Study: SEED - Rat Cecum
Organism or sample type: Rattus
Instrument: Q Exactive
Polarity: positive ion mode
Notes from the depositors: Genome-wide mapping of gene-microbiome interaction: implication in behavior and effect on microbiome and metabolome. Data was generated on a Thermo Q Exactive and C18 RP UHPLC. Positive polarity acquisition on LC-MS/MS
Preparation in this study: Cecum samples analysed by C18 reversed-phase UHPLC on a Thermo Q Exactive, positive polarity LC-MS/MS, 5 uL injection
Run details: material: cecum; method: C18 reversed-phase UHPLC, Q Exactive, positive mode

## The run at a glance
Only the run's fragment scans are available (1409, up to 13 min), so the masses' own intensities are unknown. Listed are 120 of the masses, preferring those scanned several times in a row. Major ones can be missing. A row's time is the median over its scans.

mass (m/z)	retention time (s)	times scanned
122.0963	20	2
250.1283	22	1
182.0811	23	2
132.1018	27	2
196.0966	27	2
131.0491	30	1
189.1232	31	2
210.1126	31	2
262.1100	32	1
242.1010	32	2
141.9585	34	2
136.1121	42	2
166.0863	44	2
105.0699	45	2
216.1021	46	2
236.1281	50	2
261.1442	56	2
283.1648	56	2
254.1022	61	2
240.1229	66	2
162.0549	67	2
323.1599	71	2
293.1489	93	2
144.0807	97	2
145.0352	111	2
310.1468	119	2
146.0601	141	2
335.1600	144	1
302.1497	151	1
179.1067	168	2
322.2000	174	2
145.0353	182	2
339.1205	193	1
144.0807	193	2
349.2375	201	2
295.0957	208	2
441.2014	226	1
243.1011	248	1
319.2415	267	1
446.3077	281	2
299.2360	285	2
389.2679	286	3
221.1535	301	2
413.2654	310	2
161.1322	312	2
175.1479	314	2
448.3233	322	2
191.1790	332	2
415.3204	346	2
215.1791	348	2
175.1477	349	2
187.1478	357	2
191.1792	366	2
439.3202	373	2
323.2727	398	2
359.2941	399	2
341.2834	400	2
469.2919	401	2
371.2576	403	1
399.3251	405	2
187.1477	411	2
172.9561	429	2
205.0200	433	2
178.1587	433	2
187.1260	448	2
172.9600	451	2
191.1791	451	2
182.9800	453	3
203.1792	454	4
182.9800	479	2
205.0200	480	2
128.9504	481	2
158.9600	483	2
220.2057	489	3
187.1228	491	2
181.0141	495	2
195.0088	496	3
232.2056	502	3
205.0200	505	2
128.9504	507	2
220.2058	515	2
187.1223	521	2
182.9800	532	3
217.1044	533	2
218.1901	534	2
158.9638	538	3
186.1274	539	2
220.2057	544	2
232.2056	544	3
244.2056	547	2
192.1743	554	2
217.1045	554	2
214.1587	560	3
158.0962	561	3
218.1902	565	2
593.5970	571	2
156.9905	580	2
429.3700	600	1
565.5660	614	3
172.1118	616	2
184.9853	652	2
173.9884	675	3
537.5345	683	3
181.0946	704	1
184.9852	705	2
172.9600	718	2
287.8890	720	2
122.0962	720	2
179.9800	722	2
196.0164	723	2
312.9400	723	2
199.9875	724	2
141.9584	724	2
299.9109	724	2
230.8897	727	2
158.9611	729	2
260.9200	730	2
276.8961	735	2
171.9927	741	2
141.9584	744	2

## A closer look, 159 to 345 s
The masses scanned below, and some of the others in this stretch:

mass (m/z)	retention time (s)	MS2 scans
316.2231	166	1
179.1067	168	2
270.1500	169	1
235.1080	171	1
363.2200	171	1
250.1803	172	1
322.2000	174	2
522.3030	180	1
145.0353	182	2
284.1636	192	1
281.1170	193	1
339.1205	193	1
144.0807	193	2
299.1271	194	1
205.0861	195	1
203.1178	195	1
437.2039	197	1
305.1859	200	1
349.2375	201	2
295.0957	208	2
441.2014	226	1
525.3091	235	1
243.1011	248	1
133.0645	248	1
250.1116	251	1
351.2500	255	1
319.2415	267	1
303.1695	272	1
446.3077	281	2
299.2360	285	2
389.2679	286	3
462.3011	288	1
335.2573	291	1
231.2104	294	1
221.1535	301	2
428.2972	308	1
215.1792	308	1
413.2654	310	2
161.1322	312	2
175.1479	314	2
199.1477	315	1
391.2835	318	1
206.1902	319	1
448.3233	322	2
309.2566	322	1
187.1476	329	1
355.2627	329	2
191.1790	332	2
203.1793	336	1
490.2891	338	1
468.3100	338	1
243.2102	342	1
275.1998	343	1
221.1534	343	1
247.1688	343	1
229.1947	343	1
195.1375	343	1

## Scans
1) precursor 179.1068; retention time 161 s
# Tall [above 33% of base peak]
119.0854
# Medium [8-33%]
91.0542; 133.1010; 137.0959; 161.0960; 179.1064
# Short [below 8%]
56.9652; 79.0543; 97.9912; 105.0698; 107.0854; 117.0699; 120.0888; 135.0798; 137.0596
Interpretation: Composition C11H15O2+; not identified further. Estimated probability 1.00.
Assigned peaks: 91.0542 C7H7+ (loss of C4H8O2) | 105.0698 C8H9+ (loss of C3H6O2) | 117.0699 C9H9+ (loss of C2H6O2) | 119.0854 C9H11+ (loss of C2H4O2) | 133.1010 C10H13+ (loss of CH2O2) | 137.0596 C8H9O2+ (loss of C3H6) | 137.0959 C9H13O+ (loss of C2H2O) | 161.0960 C11H13O+ (loss of H2O) | 179.1064 C11H15O2+ precursor

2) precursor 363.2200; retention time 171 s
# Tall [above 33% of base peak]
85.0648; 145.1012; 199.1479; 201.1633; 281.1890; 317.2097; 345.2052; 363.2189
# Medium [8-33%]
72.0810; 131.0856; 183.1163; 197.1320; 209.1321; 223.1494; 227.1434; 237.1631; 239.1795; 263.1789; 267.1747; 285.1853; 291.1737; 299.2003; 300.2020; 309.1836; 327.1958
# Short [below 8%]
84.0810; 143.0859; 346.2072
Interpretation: Small ions: 145.1012 C11H13+, 143.0859 C11H11+, 131.0856 C10H11+, 85.0648 C5H9O+, 84.0810 C5H10N+, 72.0810 C4H10N+. Formula: undetermined. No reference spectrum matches.

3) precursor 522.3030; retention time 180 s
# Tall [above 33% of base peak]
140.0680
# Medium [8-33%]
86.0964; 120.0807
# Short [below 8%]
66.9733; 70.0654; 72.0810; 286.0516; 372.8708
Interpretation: Small ions: 120.0807 C8H10N+, 86.0964 C5H12N+, 72.0810 C4H10N+, 70.0654 C4H8N+. Commonly read as 86.0964 (leucine or isoleucine immonium), though other structures fit. Formula: undetermined. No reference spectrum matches.

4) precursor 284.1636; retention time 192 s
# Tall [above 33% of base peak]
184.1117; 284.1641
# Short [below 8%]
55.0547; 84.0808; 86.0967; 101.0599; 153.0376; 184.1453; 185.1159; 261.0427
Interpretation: Ion C18H22NO2+, likely [M]+ of C18H22NO2; structure open. Estimated probability 0.81.
Possible structures for C18H22NO2 [M]+ (probability): Cc1cc(-c2ccccc2)cc(C)[n+]1CCCCC(=O)O (in silico): 0.15 | other: 0.85
Assigned peaks: 55.0547 C4H7+ | 84.0808 C5H10N+ | 86.0967 C5H12N+ | 101.0599 C5H9O2+ | 184.1117 C13H14N+ | 284.1641 C18H22NO2+ precursor

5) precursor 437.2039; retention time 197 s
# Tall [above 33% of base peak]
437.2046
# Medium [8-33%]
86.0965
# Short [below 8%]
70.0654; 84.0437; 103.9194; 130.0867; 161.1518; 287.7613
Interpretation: Ion C23H30N2NaO5+, likely [M+Na]+ of C23H30N2O5; structure open. Estimated probability 0.93. Class: Phenols. This ion alone may not settle the call.
Assigned peaks: 70.0654 C4H8N+ | 84.0437 C4H6NO+ | 86.0965 C5H12N+ | 130.0867 C6H12NO2+ | 437.2046 C23H30N2NaO5+ precursor

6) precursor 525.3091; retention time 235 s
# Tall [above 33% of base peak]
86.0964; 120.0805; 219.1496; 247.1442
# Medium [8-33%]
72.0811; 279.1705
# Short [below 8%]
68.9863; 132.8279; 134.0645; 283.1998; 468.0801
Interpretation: Ion C29H41N4O5+, likely [M+H]+ of C29H40N4O5; structure open. Estimated probability 0.95.
Possible structures for C29H40N4O5 [M+H]+ (probability): CC(C)CC(NC(=O)C(NC(=O)C(N)Cc1ccccc1)C(C)C)C(=O)NC(Cc1ccccc1)C(=O)O (in silico): 0.18 | CCC(C)C(NC(=O)C(NC(=O)C(N)Cc1ccccc1)C(C)C)C(=O)NC(Cc1ccccc1)C(=O)O (in silico): 0.05 | other: 0.77
Assigned peaks: 72.0811 C4H10N+ | 86.0964 C5H12N+ | 120.0805 C8H10N+ | 219.1496 C13H19N2O+ | 247.1442 C14H19N2O2+ | 279.1705 C15H23N2O3+

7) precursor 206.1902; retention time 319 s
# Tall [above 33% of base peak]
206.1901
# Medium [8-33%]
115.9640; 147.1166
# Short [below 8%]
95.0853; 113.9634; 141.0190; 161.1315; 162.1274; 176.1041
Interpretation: Best ion formula, uncertain: C14H24N+.

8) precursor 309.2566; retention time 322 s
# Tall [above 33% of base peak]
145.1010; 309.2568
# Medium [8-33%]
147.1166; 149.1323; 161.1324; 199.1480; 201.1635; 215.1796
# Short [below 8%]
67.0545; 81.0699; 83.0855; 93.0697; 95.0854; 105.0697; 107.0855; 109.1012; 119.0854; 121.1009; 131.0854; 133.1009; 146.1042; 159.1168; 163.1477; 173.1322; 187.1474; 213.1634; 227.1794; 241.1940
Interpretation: Composition C23H33+; not identified further. May be an in-source fragment. Estimated probability 0.97.
Assigned peaks: 81.0699 C6H9+ | 93.0697 C7H9+ | 95.0854 C7H11+ | 105.0697 C8H9+ | 107.0855 C8H11+ | 109.1012 C8H13+ | 119.0854 C9H11+ | 121.1009 C9H13+ | 133.1009 C10H13+ | 145.1010 C11H13+ | 147.1166 C11H15+ | 149.1323 C11H17+ | 159.1168 C12H15+ | 161.1324 C12H17+ | 163.1477 C12H19+ | 187.1474 C14H19+ | 199.1480 C15H19+ | 201.1635 C15H21+ | 213.1634 C16H21+ (loss of C7H12) | 215.1796 C16H23+ (loss of C7H10) | 227.1794 C17H23+ (loss of C6H10) | 309.2568 C23H33+ precursor

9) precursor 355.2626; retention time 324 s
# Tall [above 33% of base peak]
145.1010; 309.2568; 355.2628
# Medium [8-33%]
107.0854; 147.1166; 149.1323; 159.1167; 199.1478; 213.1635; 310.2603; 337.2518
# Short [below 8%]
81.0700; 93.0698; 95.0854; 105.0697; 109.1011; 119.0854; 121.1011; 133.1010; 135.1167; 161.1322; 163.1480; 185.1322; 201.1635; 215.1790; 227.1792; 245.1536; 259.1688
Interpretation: Composition C24H35O2+; not identified further. Estimated probability 1.00. Class: Steroids and steroid derivatives.
Assigned peaks: 81.0700 C6H9+ | 95.0854 C7H11+ | 107.0854 C8H11+ | 109.1011 C8H13+ | 121.1011 C9H13+ | 133.1010 C10H13+ | 135.1167 C10H15+ | 145.1010 C11H13+ | 147.1166 C11H15+ | 149.1323 C11H17+ | 159.1167 C12H15+ | 161.1322 C12H17+ | 163.1480 C12H19+ | 199.1478 C15H19+ | 201.1635 C15H21+ | 213.1635 C16H21+ | 215.1790 C16H23+ | 227.1792 C17H23+ | 245.1536 C16H21O2+ | 309.2568 C23H33+ (loss of CH2O2) | 337.2518 C24H33O+ (loss of H2O) | 355.2628 C24H35O2+ precursor

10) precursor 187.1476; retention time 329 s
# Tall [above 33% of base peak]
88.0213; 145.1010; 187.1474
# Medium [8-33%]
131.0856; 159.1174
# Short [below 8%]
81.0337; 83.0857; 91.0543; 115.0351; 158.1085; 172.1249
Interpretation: Composition C14H19+; not identified further. Estimated probability 1.00.
Assigned peaks: 83.0857 C6H11+ | 91.0543 C7H7+ (loss of C7H12) | 131.0856 C10H11+ (loss of C4H8) | 145.1010 C11H13+ (loss of C3H6) | 158.1085 C12H14+• | 159.1174 C12H15+ (loss of C2H4) | 187.1474 C14H19+ precursor

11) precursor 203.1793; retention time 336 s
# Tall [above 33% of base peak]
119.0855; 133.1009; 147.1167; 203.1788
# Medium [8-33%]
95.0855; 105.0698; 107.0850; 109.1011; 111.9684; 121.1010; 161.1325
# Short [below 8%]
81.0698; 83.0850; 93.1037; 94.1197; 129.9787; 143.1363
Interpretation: Composition C15H23+; not identified further. Estimated probability 1.00.
Assigned peaks: 81.0698 C6H9+ | 83.0850 C6H11+ | 95.0855 C7H11+ | 105.0698 C8H9+ (loss of C7H14) | 107.0850 C8H11+ (loss of C7H12) | 109.1011 C8H13+ (loss of C7H10) | 119.0855 C9H11+ (loss of C6H12) | 121.1010 C9H13+ (loss of C6H10) | 133.1009 C10H13+ (loss of C5H10) | 147.1167 C11H15+ (loss of C4H8) | 161.1325 C12H17+ (loss of C3H6) | 203.1788 C15H23+ precursor

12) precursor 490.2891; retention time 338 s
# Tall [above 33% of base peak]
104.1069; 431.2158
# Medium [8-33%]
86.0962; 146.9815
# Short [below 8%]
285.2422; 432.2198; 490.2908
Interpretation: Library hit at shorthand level: LPC 14:0 | C22H46NO7P | [M+Na]+. The spectrum gives chain length, not branching or attachment site. Belongs to lysophosphatidylcholine.
Assigned peaks: 86.0962 C5H12N+ | 104.1069 C5H14NO+ | 146.9815 C2H5NaO4P+ | 285.2422 C17H33O3+ | 431.2158 C19H37NaO7P+ (loss of C3H9N) | 490.2908 C22H46NNaO7P+ precursor

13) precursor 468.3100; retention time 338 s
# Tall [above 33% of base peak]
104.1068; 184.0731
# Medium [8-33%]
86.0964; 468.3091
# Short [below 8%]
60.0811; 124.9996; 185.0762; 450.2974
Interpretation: LPC 14:0, C22H46NO7P, [M+H]+; lysophosphatidylcholine by its class-specific fragments. Branching and the place of the chain on the backbone are not determined.
Assigned peaks: 60.0811 C3H10N+ | 86.0964 C5H12N+ | 104.1068 C5H14NO+ | 124.9996 C2H6O4P+ | 184.0731 C5H15NO4P+ | 450.2974 C22H45NO6P+ (loss of H2O) | 468.3091 C22H47NO7P+ precursor

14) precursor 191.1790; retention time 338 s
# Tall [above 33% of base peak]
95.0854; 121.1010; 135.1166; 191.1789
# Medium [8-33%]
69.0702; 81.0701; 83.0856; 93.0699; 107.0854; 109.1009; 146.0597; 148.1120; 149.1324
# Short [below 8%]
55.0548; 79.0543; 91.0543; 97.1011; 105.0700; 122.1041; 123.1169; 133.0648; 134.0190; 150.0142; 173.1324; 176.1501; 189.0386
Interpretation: Composition C14H23+; not identified further. Estimated probability 1.00.
Assigned peaks: 55.0548 C4H7+ | 69.0702 C5H9+ | 81.0701 C6H9+ | 83.0856 C6H11+ | 91.0543 C7H7+ | 93.0699 C7H9+ (loss of C7H14) | 95.0854 C7H11+ (loss of C7H12) | 97.1011 C7H13+ (loss of C7H10) | 105.0700 C8H9+ (loss of C6H14) | 107.0854 C8H11+ (loss of C6H12) | 109.1009 C8H13+ (loss of C6H10) | 121.1010 C9H13+ (loss of C5H10) | 123.1169 C9H15+ (loss of C5H8) | 135.1166 C10H15+ (loss of C4H8) | 149.1324 C11H17+ (loss of C3H6) | 191.1789 C14H23+ precursor

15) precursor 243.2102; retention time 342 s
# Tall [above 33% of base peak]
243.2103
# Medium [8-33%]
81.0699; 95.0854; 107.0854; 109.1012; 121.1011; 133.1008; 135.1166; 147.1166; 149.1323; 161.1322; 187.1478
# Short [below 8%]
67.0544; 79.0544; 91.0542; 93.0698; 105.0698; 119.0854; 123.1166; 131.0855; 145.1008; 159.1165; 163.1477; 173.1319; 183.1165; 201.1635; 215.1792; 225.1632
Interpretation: Composition C18H27+; not identified further. Estimated probability 1.00.
Assigned peaks: 67.0544 C5H7+ | 79.0544 C6H7+ | 81.0699 C6H9+ | 91.0542 C7H7+ | 93.0698 C7H9+ | 95.0854 C7H11+ | 105.0698 C8H9+ | 107.0854 C8H11+ | 109.1012 C8H13+ | 119.0854 C9H11+ | 121.1011 C9H13+ | 123.1166 C9H15+ | 131.0855 C10H11+ | 133.1008 C10H13+ | 135.1166 C10H15+ | 145.1008 C11H13+ (loss of C7H14) | 147.1166 C11H15+ (loss of C7H12) | 149.1323 C11H17+ (loss of C7H10) | 159.1165 C12H15+ (loss of C6H12) | 161.1322 C12H17+ (loss of C6H10) | 163.1477 C12H19+ (loss of C6H8) | 173.1319 C13H17+ (loss of C5H10) | 187.1478 C14H19+ (loss of C4H8) | 201.1635 C15H21+ (loss of C3H6) | 215.1792 C16H23+ (loss of C2H4) | 243.2103 C18H27+ precursor

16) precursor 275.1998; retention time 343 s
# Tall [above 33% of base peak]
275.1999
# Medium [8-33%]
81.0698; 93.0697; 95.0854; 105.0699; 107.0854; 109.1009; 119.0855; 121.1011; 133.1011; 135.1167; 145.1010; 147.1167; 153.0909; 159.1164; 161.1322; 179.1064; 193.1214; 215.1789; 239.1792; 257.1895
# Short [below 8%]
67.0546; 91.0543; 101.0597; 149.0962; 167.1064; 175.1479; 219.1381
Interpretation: Composition C18H27O2+; not identified further. Estimated probability 1.00. Class: Fatty Acyls.
Assigned peaks: 67.0546 C5H7+ | 81.0698 C6H9+ | 91.0543 C7H7+ | 93.0697 C7H9+ | 95.0854 C7H11+ | 101.0597 C5H9O2+ | 105.0699 C8H9+ | 107.0854 C8H11+ | 109.1009 C8H13+ | 119.0855 C9H11+ | 121.1011 C9H13+ | 133.1011 C10H13+ | 135.1167 C10H15+ | 145.1010 C11H13+ | 147.1167 C11H15+ | 149.0962 C10H13O+ | 153.0909 C9H13O2+ | 159.1164 C12H15+ | 161.1322 C12H17+ | 167.1064 C10H15O2+ | 175.1479 C13H19+ | 179.1064 C11H15O2+ (loss of C7H12) | 193.1214 C12H17O2+ (loss of C6H10) | 215.1789 C16H23+ (loss of C2H4O2) | 219.1381 C14H19O2+ (loss of C4H8) | 239.1792 C18H23+ (loss of 2 H2O) | 257.1895 C18H25O+ (loss of H2O) | 275.1999 C18H27O2+ precursor

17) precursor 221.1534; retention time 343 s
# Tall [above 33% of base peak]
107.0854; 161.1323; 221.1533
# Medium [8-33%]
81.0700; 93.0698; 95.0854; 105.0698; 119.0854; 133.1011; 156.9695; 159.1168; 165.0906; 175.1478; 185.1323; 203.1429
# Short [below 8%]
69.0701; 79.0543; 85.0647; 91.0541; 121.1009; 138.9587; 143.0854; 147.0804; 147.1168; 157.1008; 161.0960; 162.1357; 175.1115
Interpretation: Composition C14H21O2+; not identified further. Estimated probability 1.00.
Assigned peaks: 69.0701 C5H9+ | 79.0543 C6H7+ | 81.0700 C6H9+ | 85.0647 C5H9O+ | 93.0698 C7H9+ | 95.0854 C7H11+ | 105.0698 C8H9+ | 107.0854 C8H11+ | 119.0854 C9H11+ | 121.1009 C9H13+ | 133.1011 C10H13+ (loss of C4H8O2) | 143.0854 C11H11+ | 147.0804 C10H11O+ (loss of C4H10O) | 159.1168 C12H15+ (loss of C2H6O2) | 161.0960 C11H13O+ (loss of C3H8O) | 161.1323 C12H17+ (loss of C2H4O2) | 165.0906 C10H13O2+ (loss of C4H8) | 175.1115 C12H15O+ (loss of C2H6O) | 175.1478 C13H19+ (loss of CH2O2) | 185.1323 C14H17+ (loss of 2 H2O) | 203.1429 C14H19O+ (loss of H2O) | 221.1533 C14H21O2+ precursor

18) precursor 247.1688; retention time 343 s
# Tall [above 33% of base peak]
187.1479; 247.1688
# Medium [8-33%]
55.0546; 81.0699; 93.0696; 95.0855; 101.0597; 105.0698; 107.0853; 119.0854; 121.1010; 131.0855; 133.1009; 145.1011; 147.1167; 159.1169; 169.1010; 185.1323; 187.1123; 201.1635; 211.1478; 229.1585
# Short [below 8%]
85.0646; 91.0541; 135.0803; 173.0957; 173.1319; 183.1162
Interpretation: Composition C16H23O2+; not identified further. May be an in-source fragment. Estimated probability 1.00.
Assigned peaks: 55.0546 C4H7+ | 81.0699 C6H9+ | 85.0646 C5H9O+ | 91.0541 C7H7+ | 93.0696 C7H9+ | 95.0855 C7H11+ | 101.0597 C5H9O2+ | 105.0698 C8H9+ | 107.0853 C8H11+ | 119.0854 C9H11+ | 121.1010 C9H13+ | 131.0855 C10H11+ | 133.1009 C10H13+ | 135.0803 C9H11O+ | 145.1011 C11H13+ | 147.1167 C11H15+ | 159.1169 C12H15+ (loss of C4H8O2) | 169.1010 C13H13+ | 173.0957 C12H13O+ (loss of C4H10O) | 173.1319 C13H17+ (loss of C3H6O2) | 183.1162 C14H15+ | 185.1323 C14H17+ (loss of C2H6O2) | 187.1123 C13H15O+ (loss of C3H8O) | 187.1479 C14H19+ (loss of C2H4O2) | 201.1635 C15H21+ (loss of CH2O2) | 211.1478 C16H19+ (loss of 2 H2O) | 229.1585 C16H21O+ (loss of H2O) | 247.1688 C16H23O2+ precursor

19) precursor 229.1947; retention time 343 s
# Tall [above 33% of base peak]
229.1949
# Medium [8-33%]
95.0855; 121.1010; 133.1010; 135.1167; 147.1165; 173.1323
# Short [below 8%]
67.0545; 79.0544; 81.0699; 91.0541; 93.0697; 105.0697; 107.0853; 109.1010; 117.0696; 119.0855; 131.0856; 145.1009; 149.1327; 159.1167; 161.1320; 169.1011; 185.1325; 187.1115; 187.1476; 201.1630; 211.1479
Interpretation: Composition C17H25+; not identified further. Estimated probability 0.99.
Assigned peaks: 67.0545 C5H7+ | 79.0544 C6H7+ | 81.0699 C6H9+ | 91.0541 C7H7+ | 93.0697 C7H9+ | 95.0855 C7H11+ | 105.0697 C8H9+ | 107.0853 C8H11+ | 109.1010 C8H13+ | 117.0696 C9H9+ | 119.0855 C9H11+ | 121.1010 C9H13+ | 131.0856 C10H11+ (loss of C7H14) | 133.1010 C10H13+ (loss of C7H12) | 135.1167 C10H15+ (loss of C7H10) | 145.1009 C11H13+ (loss of C6H12) | 147.1165 C11H15+ (loss of C6H10) | 149.1327 C11H17+ (loss of C6H8) | 159.1167 C12H15+ (loss of C5H10) | 161.1320 C12H17+ (loss of C5H8) | 173.1323 C13H17+ (loss of C4H8) | 185.1325 C14H17+ (loss of C3H8) | 187.1476 C14H19+ (loss of C3H6) | 201.1630 C15H21+ (loss of C2H4) | 229.1949 C17H25+ precursor

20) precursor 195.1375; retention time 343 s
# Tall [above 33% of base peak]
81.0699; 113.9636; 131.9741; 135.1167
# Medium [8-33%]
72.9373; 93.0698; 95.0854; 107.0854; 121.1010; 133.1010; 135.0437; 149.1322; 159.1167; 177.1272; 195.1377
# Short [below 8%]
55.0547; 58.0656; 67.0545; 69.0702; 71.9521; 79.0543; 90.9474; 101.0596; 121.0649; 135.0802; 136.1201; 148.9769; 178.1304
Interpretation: Ion C12H19O2+, likely [M+H]+ of C12H18O2; structure open. Estimated probability 0.96. Class: Lactones.
Assigned peaks: 79.0543 C6H7+ | 81.0699 C6H9+ | 93.0698 C7H9+ | 95.0854 C7H11+ | 107.0854 C8H11+ (loss of C4H8O2) | 121.1010 C9H13+ (loss of C3H6O2) | 133.1010 C10H13+ (loss of C2H6O2) | 135.1167 C10H15+ (loss of C2H4O2) | 149.1322 C11H17+ (loss of CH2O2) | 159.1167 C12H15+ (loss of 2 H2O) | 177.1272 C12H17O+ (loss of H2O) | 195.1377 C12H19O2+ precursor

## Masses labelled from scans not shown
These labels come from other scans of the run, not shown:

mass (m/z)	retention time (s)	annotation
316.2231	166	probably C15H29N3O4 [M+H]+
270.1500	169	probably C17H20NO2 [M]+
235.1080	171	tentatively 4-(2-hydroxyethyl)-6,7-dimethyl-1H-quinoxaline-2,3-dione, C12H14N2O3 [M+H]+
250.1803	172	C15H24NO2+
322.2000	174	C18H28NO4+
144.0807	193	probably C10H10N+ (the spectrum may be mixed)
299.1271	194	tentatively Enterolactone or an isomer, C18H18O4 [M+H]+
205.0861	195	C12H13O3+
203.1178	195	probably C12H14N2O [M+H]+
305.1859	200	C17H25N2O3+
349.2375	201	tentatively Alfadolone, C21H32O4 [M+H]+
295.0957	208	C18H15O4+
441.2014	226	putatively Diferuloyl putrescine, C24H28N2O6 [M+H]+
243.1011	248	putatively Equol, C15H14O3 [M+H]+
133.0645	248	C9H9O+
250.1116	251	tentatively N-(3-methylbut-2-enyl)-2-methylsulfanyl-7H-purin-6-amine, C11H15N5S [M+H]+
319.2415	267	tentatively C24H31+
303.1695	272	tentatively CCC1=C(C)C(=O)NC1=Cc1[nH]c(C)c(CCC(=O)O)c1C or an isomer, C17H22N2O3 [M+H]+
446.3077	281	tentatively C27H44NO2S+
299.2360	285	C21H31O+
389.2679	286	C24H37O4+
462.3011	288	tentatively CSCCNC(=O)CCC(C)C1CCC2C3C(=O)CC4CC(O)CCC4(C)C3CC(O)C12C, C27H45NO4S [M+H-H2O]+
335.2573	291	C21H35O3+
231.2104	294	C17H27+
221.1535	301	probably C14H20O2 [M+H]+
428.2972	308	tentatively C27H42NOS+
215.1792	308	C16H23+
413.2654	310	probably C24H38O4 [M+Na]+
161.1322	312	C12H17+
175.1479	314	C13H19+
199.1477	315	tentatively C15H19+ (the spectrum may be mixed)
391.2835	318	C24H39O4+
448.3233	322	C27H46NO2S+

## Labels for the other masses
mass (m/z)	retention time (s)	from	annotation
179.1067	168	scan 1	C11H15O2+
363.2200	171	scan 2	unassigned
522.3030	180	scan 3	unassigned
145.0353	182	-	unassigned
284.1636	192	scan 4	probably C18H22NO2 [M]+
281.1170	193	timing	probably [M+H-H2O]+ of the molecule that gives 299.1271 (tentatively Enterolactone or an isomer)
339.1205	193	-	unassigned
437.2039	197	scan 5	probably C23H30N2O5 [M+Na]+
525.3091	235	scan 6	probably C29H40N4O5 [M+H]+
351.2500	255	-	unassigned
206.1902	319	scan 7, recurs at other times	tentatively C14H24N+ (perhaps background, or a peak's tail)
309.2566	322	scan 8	probably C23H33+
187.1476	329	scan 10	C14H19+
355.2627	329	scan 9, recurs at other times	C24H35O2+ (perhaps background, or a peak's tail)
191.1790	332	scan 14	C14H23+
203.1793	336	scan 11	C15H23+
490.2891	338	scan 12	putatively LPC 14:0, C22H46NO7P [M+Na]+
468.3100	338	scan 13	LPC 14:0, C22H46NO7P [M+H]+
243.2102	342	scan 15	C18H27+
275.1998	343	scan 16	C18H27O2+
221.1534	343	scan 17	C14H21O2+
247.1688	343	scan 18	C16H23O2+
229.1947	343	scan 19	C17H25+
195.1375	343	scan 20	probably C12H18O2 [M+H]+

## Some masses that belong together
- At 194 s, 2 masses probably come from one molecule, tentatively Enterolactone or an isomer (C18H18O4): 299.1271 [M+H]+ and 281.1170 [M+H-H2O]+.